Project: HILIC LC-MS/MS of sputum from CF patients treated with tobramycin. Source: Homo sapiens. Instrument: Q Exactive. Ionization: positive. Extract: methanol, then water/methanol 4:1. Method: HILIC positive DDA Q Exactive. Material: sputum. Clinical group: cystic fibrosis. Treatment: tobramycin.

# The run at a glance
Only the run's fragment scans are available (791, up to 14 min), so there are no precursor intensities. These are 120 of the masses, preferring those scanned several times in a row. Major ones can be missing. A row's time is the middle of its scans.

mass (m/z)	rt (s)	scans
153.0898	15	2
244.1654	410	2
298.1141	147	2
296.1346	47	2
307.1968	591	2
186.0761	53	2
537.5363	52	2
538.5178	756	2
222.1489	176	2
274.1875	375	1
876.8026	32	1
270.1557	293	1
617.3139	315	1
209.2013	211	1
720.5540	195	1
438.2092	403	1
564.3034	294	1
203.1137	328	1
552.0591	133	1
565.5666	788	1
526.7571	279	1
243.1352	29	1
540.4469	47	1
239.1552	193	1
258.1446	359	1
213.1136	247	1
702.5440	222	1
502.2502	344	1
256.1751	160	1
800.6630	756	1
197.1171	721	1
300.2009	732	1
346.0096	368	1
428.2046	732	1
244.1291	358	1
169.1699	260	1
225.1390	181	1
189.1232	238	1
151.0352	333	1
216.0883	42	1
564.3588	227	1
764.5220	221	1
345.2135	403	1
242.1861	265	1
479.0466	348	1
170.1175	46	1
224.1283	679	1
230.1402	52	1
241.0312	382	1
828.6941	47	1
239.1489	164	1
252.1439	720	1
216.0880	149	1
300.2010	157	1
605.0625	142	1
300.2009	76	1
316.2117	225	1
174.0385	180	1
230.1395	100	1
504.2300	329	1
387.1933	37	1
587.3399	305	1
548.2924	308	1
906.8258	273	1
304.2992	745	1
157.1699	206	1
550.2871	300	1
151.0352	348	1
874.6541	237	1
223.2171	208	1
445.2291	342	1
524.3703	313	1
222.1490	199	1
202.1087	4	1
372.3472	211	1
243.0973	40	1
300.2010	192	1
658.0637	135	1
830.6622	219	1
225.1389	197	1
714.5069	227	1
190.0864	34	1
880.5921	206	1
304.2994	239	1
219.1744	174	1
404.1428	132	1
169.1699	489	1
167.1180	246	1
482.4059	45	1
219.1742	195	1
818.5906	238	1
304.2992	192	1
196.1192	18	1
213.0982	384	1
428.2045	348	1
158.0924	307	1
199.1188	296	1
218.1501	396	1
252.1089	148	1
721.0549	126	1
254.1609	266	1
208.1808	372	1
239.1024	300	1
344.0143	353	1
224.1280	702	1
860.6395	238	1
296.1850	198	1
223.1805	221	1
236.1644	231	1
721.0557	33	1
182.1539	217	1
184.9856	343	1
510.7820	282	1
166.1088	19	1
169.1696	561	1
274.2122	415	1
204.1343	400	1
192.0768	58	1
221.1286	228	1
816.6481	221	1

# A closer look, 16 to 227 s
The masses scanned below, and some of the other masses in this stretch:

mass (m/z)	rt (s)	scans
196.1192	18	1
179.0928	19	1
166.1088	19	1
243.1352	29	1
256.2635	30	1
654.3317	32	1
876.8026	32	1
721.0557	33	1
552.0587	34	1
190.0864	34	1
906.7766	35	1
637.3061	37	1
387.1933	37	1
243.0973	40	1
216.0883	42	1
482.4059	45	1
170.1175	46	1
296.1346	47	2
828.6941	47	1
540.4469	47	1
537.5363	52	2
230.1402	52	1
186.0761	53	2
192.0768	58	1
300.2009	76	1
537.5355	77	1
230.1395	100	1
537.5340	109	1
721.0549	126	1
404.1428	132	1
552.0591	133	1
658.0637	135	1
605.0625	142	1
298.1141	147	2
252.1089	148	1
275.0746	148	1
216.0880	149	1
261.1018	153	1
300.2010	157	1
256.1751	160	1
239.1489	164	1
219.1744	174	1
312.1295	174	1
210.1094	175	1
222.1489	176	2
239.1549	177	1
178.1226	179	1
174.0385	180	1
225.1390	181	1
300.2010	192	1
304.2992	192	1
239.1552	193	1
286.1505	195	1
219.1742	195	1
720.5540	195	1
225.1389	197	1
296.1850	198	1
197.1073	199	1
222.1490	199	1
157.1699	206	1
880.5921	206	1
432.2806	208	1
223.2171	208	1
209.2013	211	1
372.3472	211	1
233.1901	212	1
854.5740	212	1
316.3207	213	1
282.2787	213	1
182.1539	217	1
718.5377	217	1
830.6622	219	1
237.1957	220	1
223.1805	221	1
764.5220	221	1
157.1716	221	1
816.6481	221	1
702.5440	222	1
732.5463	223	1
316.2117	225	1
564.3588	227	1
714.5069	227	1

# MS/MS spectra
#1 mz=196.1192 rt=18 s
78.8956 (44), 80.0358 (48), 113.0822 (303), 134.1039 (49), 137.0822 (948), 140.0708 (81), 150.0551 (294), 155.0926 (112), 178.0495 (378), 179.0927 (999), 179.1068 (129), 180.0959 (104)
Likely formula C8H13N5O ([M+H]+, ion C8H14N5O+). Estimated probability 0.74.
Assigned peaks:
- 113.0822: C4H9N4+
- 137.0822: C6H9N4+
- 155.0926: C6H11N4O+
- 179.0927: C8H11N4O+

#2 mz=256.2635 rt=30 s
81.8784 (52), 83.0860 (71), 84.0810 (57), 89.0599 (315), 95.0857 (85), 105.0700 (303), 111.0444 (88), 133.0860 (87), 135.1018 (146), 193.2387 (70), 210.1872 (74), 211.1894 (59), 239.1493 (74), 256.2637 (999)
Ion formula probably C16H34NO+. This spectrum alone may not be enough to confirm it.

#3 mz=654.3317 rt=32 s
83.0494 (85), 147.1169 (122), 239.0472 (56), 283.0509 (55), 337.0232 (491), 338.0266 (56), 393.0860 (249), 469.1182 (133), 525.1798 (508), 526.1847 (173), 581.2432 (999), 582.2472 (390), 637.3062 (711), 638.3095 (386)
Tentatively CC(C)(C)c1ccc(OP2(=O)OCC3(CO2)COP(=O)(Oc2ccc(C(C)(C)C)cc2C(C)(C)C)OC3)c(C(C)(C)C)c1 (C33H50O8P2, [M+NH4]+). Estimated probability 0.64.
Ranked candidates for C33H50O8P2 [M+NH4]+:
- CC(C)(C)c1ccc(OP2(=O)OCC3(CO2)COP(=O)(Oc2ccc(C(C)(C)C)cc2C(C)(C)C)OC3)c(C(C)(C)C)c1 0.64
- none of these 0.36
Assigned peaks:
- 83.0494: C5H7O+
- 147.1169: C11H15+
- 239.0472: C11H12O4P+
- 283.0509: C16H12O3P+
- 337.0232: C11H15O8P2+
- 393.0860: C15H23O8P2+
- 469.1182: C21H27O8P2+
- 525.1798: C25H35O8P2+
- 581.2432: C29H43O8P2+
- 637.3062: C33H51O8P2+

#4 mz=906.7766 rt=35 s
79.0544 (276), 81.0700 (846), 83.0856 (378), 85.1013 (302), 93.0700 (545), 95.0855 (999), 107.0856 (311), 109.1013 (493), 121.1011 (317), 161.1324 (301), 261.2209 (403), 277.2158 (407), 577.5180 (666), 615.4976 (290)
Ion formula probably C55H104NO8+.
Assigned peaks:
- 79.0544: C6H7+
- 81.0700: C6H9+
- 83.0856: C6H11+
- 85.1013: C6H13+
- 93.0700: C7H9+
- 95.0855: C7H11+
- 107.0856: C8H11+
- 109.1013: C8H13+
- 121.1011: C9H13+
- 161.1324: C12H17+
- 261.2209: C18H29O+
- 277.2158: C18H29O2+
- 577.5180: C37H69O4+

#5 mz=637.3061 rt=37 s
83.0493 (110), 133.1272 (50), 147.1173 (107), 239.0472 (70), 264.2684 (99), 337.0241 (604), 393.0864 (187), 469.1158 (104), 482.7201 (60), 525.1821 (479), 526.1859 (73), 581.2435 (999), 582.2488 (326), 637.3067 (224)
Appears at about the same time as scan 3, and the two masses fit one molecule, C33H50O8P2, as [M+NH4]+ there and [M+H]+ here. The ion is then C33H51O8P2+.
Ranked candidates for C33H50O8P2 [M+H]+:
- CC(C)(C)c1ccc(OP2(=O)OCC3(CO2)COP(=O)(Oc2ccc(C(C)(C)C)cc2C(C)(C)C)OC3)c(C(C)(C)C)c1 0.47
- none of these 0.53
Assigned peaks:
- 83.0493: C5H7O+
- 147.1173: C11H15+
- 239.0472: C11H12O4P+
- 337.0241: C11H15O8P2+
- 393.0864: C15H23O8P2+
- 469.1158: C21H27O8P2+
- 525.1821: C25H35O8P2+
- 581.2435: C29H43O8P2+
- 637.3067: C33H51O8P2+ precursor

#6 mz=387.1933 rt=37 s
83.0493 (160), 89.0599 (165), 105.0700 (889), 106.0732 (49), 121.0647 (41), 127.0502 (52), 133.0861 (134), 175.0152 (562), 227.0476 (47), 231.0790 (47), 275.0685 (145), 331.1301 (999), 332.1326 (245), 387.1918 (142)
Neutral losses: C4H8 to 331.1301. By mass alone: 133.0861 C6H13O3+, 127.0502 C5H7N2O2+, 105.0700 C8H9+, 89.0599 C4H9O2+, 83.0493 C5H7O+. Possible markers: 89.0599 (polyethylene glycol unit).

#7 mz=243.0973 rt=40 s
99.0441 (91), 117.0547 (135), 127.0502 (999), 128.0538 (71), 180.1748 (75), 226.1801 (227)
Likely Thymidine, Cc1cn(C2CC(O)C(CO)O2)c(=O)[nH]c1=O (C10H14N2O5, [M+H]+). Estimated probability 0.83. Likely class: Pyrimidine nucleosides.
Ranked candidates for C10H14N2O5 [M+H]+:
- Thymidine, Cc1cn(C2CC(O)C(CO)O2)c(=O)[nH]c1=O 0.83
- CC=C1C(=O)NC(=O)N1C1CC(O)C(CO)O1 0.04
- none of these 0.13
Assigned peaks:
- 99.0441: C5H7O2+
- 117.0547: C5H9O3+ (*C1CC(O)C(CO)O1)
- 127.0502: C5H7N2O2+ (*n1cc(C)c(=O)[nH]c1=O)

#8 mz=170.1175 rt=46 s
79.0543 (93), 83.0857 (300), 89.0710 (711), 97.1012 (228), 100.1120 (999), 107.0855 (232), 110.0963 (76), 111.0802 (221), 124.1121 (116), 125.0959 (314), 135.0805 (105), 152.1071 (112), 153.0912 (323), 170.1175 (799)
Likely formula C9H15NO2 ([M+H]+, ion C9H16NO2+). Estimated probability 0.83.
Assigned peaks:
- 79.0543: C6H7+
- 83.0857: C6H11+
- 97.1012: C7H13+
- 100.1120: C6H14N+
- 107.0855: C8H11+
- 110.0963: C7H12N+
- 111.0802: C7H11O+
- 124.1121: C8H14N+
- 125.0959: C8H13O+
- 135.0805: C9H11O+
- 152.1071: C9H14NO+
- 153.0912: C9H13O2+
- 170.1175: C9H16NO2+ precursor

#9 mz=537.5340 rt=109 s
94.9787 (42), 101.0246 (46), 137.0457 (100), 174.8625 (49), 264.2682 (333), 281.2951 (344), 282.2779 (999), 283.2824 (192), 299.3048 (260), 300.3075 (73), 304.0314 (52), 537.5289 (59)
Ion formula probably C34H69N2O2+.

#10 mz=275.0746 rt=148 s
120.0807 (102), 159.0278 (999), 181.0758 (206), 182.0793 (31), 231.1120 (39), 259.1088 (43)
Tentatively Deoxyinosine, O=c1[nH]cnc2c1ncn2C1CC(O)C(CO)O1 (C10H12N4O4, [M+Na]+). Estimated probability 0.56.
Ranked candidates for C10H12N4O4 [M+Na]+:
- Deoxyinosine, O=c1[nH]cnc2c1ncn2C1CC(O)C(CO)O1 0.56
- O=c1[nH]cnc2c1ncn2C1OC(CO)CC1O 0.05
- none of these 0.39
Assigned peaks:
- 120.0807: C8H10N+
- 159.0278: C5H4N4NaO+

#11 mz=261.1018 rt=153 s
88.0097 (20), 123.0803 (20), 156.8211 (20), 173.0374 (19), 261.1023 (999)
Ion formula probably C17H13N2O+. This scan alone may not settle the call.

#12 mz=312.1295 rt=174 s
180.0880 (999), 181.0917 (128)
[M+H]+ of C12H17N5O5; a weak lead is N2,N2-Dimethylguanosine, CN(C)c1nc2c(ncn2C2OC(CO)C(O)C2O)c(=O)[nH]1 or something close to it. Estimated probability 0.52. Likely class: Purine nucleosides.
Ranked candidates for C12H17N5O5 [M+H]+:
- N2,N2-Dimethylguanosine, CN(C)c1nc2c(ncn2C2OC(CO)C(O)C2O)c(=O)[nH]1 0.28
- CCNc1nc2c(=O)[nH]cnc2n1C1OC(CO)C(O)C1O 0.04
- none of these 0.68
Assigned peaks:
- 180.0880: C7H10N5O+

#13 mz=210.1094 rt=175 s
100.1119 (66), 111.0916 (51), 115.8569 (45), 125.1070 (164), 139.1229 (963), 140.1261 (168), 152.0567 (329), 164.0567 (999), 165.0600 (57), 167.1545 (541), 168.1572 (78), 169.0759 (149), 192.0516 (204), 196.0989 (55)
By mass alone: 164.0567 C6H6N5O+, 100.1119 C6H14N+.

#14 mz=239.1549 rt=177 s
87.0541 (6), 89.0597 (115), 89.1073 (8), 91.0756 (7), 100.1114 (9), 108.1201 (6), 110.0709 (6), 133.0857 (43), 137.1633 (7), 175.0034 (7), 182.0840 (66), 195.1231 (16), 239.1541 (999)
By mass alone: 100.1114 C6H14N+, 89.1073 C4H13N2+.

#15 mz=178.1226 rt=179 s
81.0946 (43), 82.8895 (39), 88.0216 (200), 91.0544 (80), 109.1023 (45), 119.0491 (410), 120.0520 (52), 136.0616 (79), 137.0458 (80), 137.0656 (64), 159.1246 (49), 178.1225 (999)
Composition C11H16NO+; not identified further.

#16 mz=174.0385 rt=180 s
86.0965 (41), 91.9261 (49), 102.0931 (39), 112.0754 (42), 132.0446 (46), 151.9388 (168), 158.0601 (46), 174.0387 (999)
Reads as inorganic or metal-containing ion. This scan alone may not settle the call. Estimated probability 0.78.

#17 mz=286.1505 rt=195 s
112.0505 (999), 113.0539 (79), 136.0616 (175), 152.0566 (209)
Candidate ion formulas, none certain: C11H20N5O4+ 0.43. By mass alone: 136.0616 C5H6N5+, 112.0505 C4H6N3O+. Possible markers: 136.0616 (protonated adenine).

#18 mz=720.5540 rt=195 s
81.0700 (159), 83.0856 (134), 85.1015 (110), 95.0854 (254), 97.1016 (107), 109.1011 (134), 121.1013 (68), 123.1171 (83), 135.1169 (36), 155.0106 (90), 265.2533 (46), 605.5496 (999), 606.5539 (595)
Composition C39H79NO8P+; not identified further. Estimated probability 0.99. Likely class: Glycerophospholipids.
Assigned peaks:
- 81.0700: C6H9+
- 83.0856: C6H11+
- 85.1015: C6H13+
- 95.0854: C7H11+
- 97.1016: C7H13+
- 109.1011: C8H13+
- 121.1013: C9H13+
- 123.1171: C9H15+
- 155.0106: C3H8O5P+
- 265.2533: C18H33O+

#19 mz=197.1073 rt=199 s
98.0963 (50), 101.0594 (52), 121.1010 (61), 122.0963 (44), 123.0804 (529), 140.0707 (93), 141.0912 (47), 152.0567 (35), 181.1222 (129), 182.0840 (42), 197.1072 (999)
By mass alone: 121.1010 C9H13+.

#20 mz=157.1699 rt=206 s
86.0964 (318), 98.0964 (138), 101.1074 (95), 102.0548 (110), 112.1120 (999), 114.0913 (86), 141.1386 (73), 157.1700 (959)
Composition C9H21N2+; not identified further. Estimated probability 0.98.
Assigned peaks:
- 86.0964: C5H12N+
- 98.0964: C6H12N+
- 101.1074: C5H13N2+
- 112.1120: C7H14N+
- 141.1386: C8H17N2+
- 157.1700: C9H21N2+ precursor

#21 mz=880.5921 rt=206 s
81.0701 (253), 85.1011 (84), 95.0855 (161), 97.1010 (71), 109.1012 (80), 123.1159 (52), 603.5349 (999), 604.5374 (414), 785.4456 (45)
Level 3: PI 36:2 | C45H83O13P | [M+NH4]+. Sum composition; the individual chains are not resolved.
Assigned peaks:
- 81.0701: C6H9+
- 85.1011: C6H13+
- 95.0855: C7H11+
- 97.1010: C7H13+
- 109.1012: C8H13+
- 123.1159: C9H15+
- 603.5349: C39H71O4+

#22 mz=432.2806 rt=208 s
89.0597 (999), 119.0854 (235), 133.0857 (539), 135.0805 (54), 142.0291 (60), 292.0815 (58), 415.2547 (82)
[M+NH4]+ of C18H38O10: Nonaethylene glycol, OCCOCCOCCOCCOCCOCCOCCOCCOCCO, or an isomer much like it. Estimated probability 0.92. Likely class: Organooxygen compounds.
Ranked candidates for C18H38O10 [M+NH4]+:
- Nonaethylene glycol, OCCOCCOCCOCCOCCOCCOCCOCCOCCO 0.45
- none of these 0.55
Assigned peaks:
- 89.0597: C4H9O2+
- 119.0854: C9H11+
- 133.0857: C6H13O3+
- 135.0805: C9H11O+
- 415.2547: C18H39O10+

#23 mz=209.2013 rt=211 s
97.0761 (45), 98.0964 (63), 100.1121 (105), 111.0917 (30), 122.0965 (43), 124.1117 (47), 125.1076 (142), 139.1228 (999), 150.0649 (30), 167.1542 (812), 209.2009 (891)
Composition C13H25N2+; not identified further. Estimated probability 0.99.
Assigned peaks:
- 97.0761: C5H9N2+
- 98.0964: C6H12N+
- 100.1121: C6H14N+
- 122.0965: C8H12N+
- 124.1117: C8H14N+
- 125.1076: C7H13N2+
- 139.1228: C8H15N2+
- 167.1542: C10H19N2+
- 209.2009: C13H25N2+ precursor

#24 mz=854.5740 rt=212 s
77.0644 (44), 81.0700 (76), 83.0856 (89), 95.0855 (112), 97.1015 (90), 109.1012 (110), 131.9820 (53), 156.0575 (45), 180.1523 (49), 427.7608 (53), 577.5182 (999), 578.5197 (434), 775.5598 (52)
phosphatidylinositol; PI 34:1; C43H81O13P; [M+NH4]+.
Assigned peaks:
- 81.0700: C6H9+
- 83.0856: C6H11+
- 95.0855: C7H11+
- 97.1015: C7H13+
- 109.1012: C8H13+
- 577.5182: C37H69O4+

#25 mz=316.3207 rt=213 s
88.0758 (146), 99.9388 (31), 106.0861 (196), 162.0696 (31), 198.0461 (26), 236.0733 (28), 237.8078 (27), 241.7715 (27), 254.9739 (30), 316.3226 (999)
Composition C19H42NO2+; not identified further. Estimated probability 0.94.
Assigned peaks:
- 88.0758: C4H10NO+
- 106.0861: C4H12NO2+
- 316.3226: C19H42NO2+ precursor

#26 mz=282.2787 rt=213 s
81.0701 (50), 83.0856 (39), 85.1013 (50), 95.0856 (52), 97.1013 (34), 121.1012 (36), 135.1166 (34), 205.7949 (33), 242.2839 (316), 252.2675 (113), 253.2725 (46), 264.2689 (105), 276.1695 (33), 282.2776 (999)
Composition C18H36NO+; not identified further. Estimated probability 1.00.
Assigned peaks:
- 81.0701: C6H9+
- 83.0856: C6H11+
- 85.1013: C6H13+
- 95.0856: C7H11+
- 97.1013: C7H13+
- 121.1012: C9H13+
- 135.1166: C10H15+
- 252.2675: C17H34N+
- 264.2689: C18H34N+
- 282.2776: C18H36NO+ precursor

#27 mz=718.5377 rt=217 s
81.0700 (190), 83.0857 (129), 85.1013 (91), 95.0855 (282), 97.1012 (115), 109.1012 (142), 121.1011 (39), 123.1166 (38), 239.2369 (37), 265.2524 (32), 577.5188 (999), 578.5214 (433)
PE 34:1, C39H76NO8P, [M+H]+; phosphatidylethanolamine by its class-specific fragments. Sum composition; the individual chains are not resolved.
Assigned peaks:
- 81.0700: C6H9+
- 83.0857: C6H11+
- 85.1013: C6H13+
- 95.0855: C7H11+
- 97.1012: C7H13+
- 109.1012: C8H13+
- 577.5188: C37H69O4+

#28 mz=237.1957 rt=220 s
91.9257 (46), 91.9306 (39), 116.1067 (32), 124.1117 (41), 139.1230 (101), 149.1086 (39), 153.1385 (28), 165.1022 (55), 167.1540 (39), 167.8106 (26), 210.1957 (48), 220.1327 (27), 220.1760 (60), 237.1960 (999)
Ion formula probably C14H25N2O+. This scan alone may not settle the call.

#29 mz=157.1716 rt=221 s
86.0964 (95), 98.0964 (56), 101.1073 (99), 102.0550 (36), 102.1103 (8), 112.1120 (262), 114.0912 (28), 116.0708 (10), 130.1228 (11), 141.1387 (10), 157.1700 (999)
By mass alone: 112.1120 C7H14N+, 101.1073 C5H13N2+, 98.0964 C6H12N+, 86.0964 C5H12N+. Possible markers: 86.0964 (leucine or isoleucine immonium).

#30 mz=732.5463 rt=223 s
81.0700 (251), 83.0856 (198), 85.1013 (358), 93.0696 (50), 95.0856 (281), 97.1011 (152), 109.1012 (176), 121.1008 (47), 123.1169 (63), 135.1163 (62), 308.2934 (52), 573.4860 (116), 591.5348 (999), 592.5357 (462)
Ion formula probably C36H78NO13+. This spectrum alone may not be enough to confirm it.

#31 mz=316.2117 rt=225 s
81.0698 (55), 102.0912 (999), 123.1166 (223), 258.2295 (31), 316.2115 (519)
Likely formula C16H29NO5 ([M+H]+, ion C16H30NO5+). Estimated probability 0.90. Likely class: Fatty Acyls.
Ranked candidates for C16H29NO5 [M+H]+:
- COC(=O)CCC(=O)OCCN1C(C)(C)CC(O)CC1(C)C 0.11
- CC1(C)CC(OC(=O)CCCC(=O)O)CC(C)(C)N1CCO (in silico) 0.03
- COC(=O)CCC(=O)OC1CC(C)(C)N(CCO)C(C)(C)C1 (in silico) 0.03
- none of these 0.83
Assigned peaks:
- 81.0698: C6H9+
- 102.0912: C5H12NO+
- 123.1166: C9H15+
- 316.2115: C16H30NO5+ precursor

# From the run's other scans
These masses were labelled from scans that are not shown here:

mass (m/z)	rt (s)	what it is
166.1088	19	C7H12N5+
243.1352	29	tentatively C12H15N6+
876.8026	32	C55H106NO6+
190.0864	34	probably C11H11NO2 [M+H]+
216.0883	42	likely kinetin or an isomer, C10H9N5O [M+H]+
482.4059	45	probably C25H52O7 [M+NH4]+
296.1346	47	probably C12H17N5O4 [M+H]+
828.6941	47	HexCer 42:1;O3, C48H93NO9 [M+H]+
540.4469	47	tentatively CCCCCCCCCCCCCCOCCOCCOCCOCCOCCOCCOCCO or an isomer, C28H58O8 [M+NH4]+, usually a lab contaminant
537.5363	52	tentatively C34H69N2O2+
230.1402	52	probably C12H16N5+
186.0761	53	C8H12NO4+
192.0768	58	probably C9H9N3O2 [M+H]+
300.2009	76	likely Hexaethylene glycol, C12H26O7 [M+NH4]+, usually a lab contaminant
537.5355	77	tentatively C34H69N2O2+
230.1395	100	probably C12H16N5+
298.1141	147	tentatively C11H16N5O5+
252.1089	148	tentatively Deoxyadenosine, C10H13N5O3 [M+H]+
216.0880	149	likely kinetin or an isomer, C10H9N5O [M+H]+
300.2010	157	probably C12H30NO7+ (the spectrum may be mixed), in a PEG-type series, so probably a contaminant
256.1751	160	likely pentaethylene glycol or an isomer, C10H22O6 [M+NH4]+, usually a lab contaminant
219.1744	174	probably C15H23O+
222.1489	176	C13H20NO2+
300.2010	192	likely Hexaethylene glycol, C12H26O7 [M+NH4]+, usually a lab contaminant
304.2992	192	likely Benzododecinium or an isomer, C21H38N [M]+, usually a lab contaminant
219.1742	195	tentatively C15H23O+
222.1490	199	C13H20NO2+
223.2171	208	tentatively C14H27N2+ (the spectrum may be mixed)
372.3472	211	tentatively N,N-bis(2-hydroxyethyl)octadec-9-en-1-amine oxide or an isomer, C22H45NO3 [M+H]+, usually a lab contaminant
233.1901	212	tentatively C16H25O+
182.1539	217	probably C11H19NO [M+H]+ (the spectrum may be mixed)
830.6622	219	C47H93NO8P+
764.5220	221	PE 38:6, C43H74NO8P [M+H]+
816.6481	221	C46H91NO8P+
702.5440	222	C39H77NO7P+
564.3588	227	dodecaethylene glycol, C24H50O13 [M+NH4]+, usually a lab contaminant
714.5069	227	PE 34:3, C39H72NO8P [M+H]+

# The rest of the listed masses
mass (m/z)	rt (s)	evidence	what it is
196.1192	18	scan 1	probably C8H13N5O [M+H]+
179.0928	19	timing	probably [M+H-NH3]+ of the molecule that gives 196.1192 (C8H13N5O)
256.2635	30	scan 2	tentatively C16H34NO+
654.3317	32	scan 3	tentatively CC(C)(C)c1ccc(OP2(=O)OCC3(CO2)COP(=O)(Oc2ccc(C(C)(C)C)cc2C(C)(C)C)OC3)c(C(C)(C)C)c1, C33H50O8P2 [M+NH4]+, usually a lab contaminant
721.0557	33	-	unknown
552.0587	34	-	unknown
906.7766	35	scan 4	tentatively C55H104NO8+
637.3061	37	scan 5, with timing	probably [M+H]+ of the molecule that gives 654.3317 (C33H50O8P2), usually a lab contaminant
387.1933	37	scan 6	unknown
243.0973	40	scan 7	likely Thymidine, C10H14N2O5 [M+H]+
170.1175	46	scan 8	probably C9H15NO2 [M+H]+
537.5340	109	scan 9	tentatively C34H69N2O2+
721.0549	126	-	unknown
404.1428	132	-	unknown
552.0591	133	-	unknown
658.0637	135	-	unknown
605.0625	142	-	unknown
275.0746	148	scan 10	tentatively Deoxyinosine, C10H12N4O4 [M+Na]+
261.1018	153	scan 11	tentatively C17H13N2O+
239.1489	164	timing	probably [M+H]+ of the molecule that gives 256.1751 (likely pentaethylene glycol or an isomer), usually a lab contaminant
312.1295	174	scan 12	tentatively N2,N2-Dimethylguanosine or an isomer, C12H17N5O5 [M+H]+
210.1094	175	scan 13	unknown
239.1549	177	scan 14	unknown
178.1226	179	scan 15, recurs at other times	probably C11H16NO+ (perhaps background, or a peak's tail)
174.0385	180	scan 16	probably an inorganic or metal-containing ion
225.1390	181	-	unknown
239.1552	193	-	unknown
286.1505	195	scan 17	unknown
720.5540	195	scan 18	C39H79NO8P+
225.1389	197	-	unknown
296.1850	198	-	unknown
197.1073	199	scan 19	unknown
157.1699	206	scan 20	C9H21N2+
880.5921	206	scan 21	PI 36:2, C45H83O13P [M+NH4]+
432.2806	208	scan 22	Nonaethylene glycol or an isomer, C18H38O10 [M+NH4]+, usually a lab contaminant
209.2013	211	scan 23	C13H25N2+
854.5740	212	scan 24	PI 34:1, C43H81O13P [M+NH4]+
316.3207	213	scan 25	C19H42NO2+
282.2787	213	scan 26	C18H36NO+
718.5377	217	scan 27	PE 34:1, C39H76NO8P [M+H]+
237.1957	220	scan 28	tentatively C14H25N2O+
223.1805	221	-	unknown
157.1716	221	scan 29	unknown
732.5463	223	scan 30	tentatively C36H78NO13+
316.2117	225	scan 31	probably C16H29NO5 [M+H]+

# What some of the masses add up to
- At 18 s, 2 masses probably come from one molecule, C8H13N5O: 196.1192 [M+H]+ and 179.0928 [M+H-NH3]+.
- At 32 s, 2 masses probably come from one molecule, tentatively CC(C)(C)c1ccc(OP2(=O)OCC3(CO2)COP(=O)(Oc2ccc(C(C)(C)C)cc2C(C)(C)C)OC3)c(C(C)(C)C)c1 (C33H50O8P2), usually a lab contaminant: 654.3317 [M+NH4]+ and 637.3061 [M+H]+.
- At 160 s, 2 masses probably come from one molecule, likely pentaethylene glycol or an isomer (C10H22O6), usually a lab contaminant: 256.1751 [M+NH4]+ and 239.1489 [M+H]+.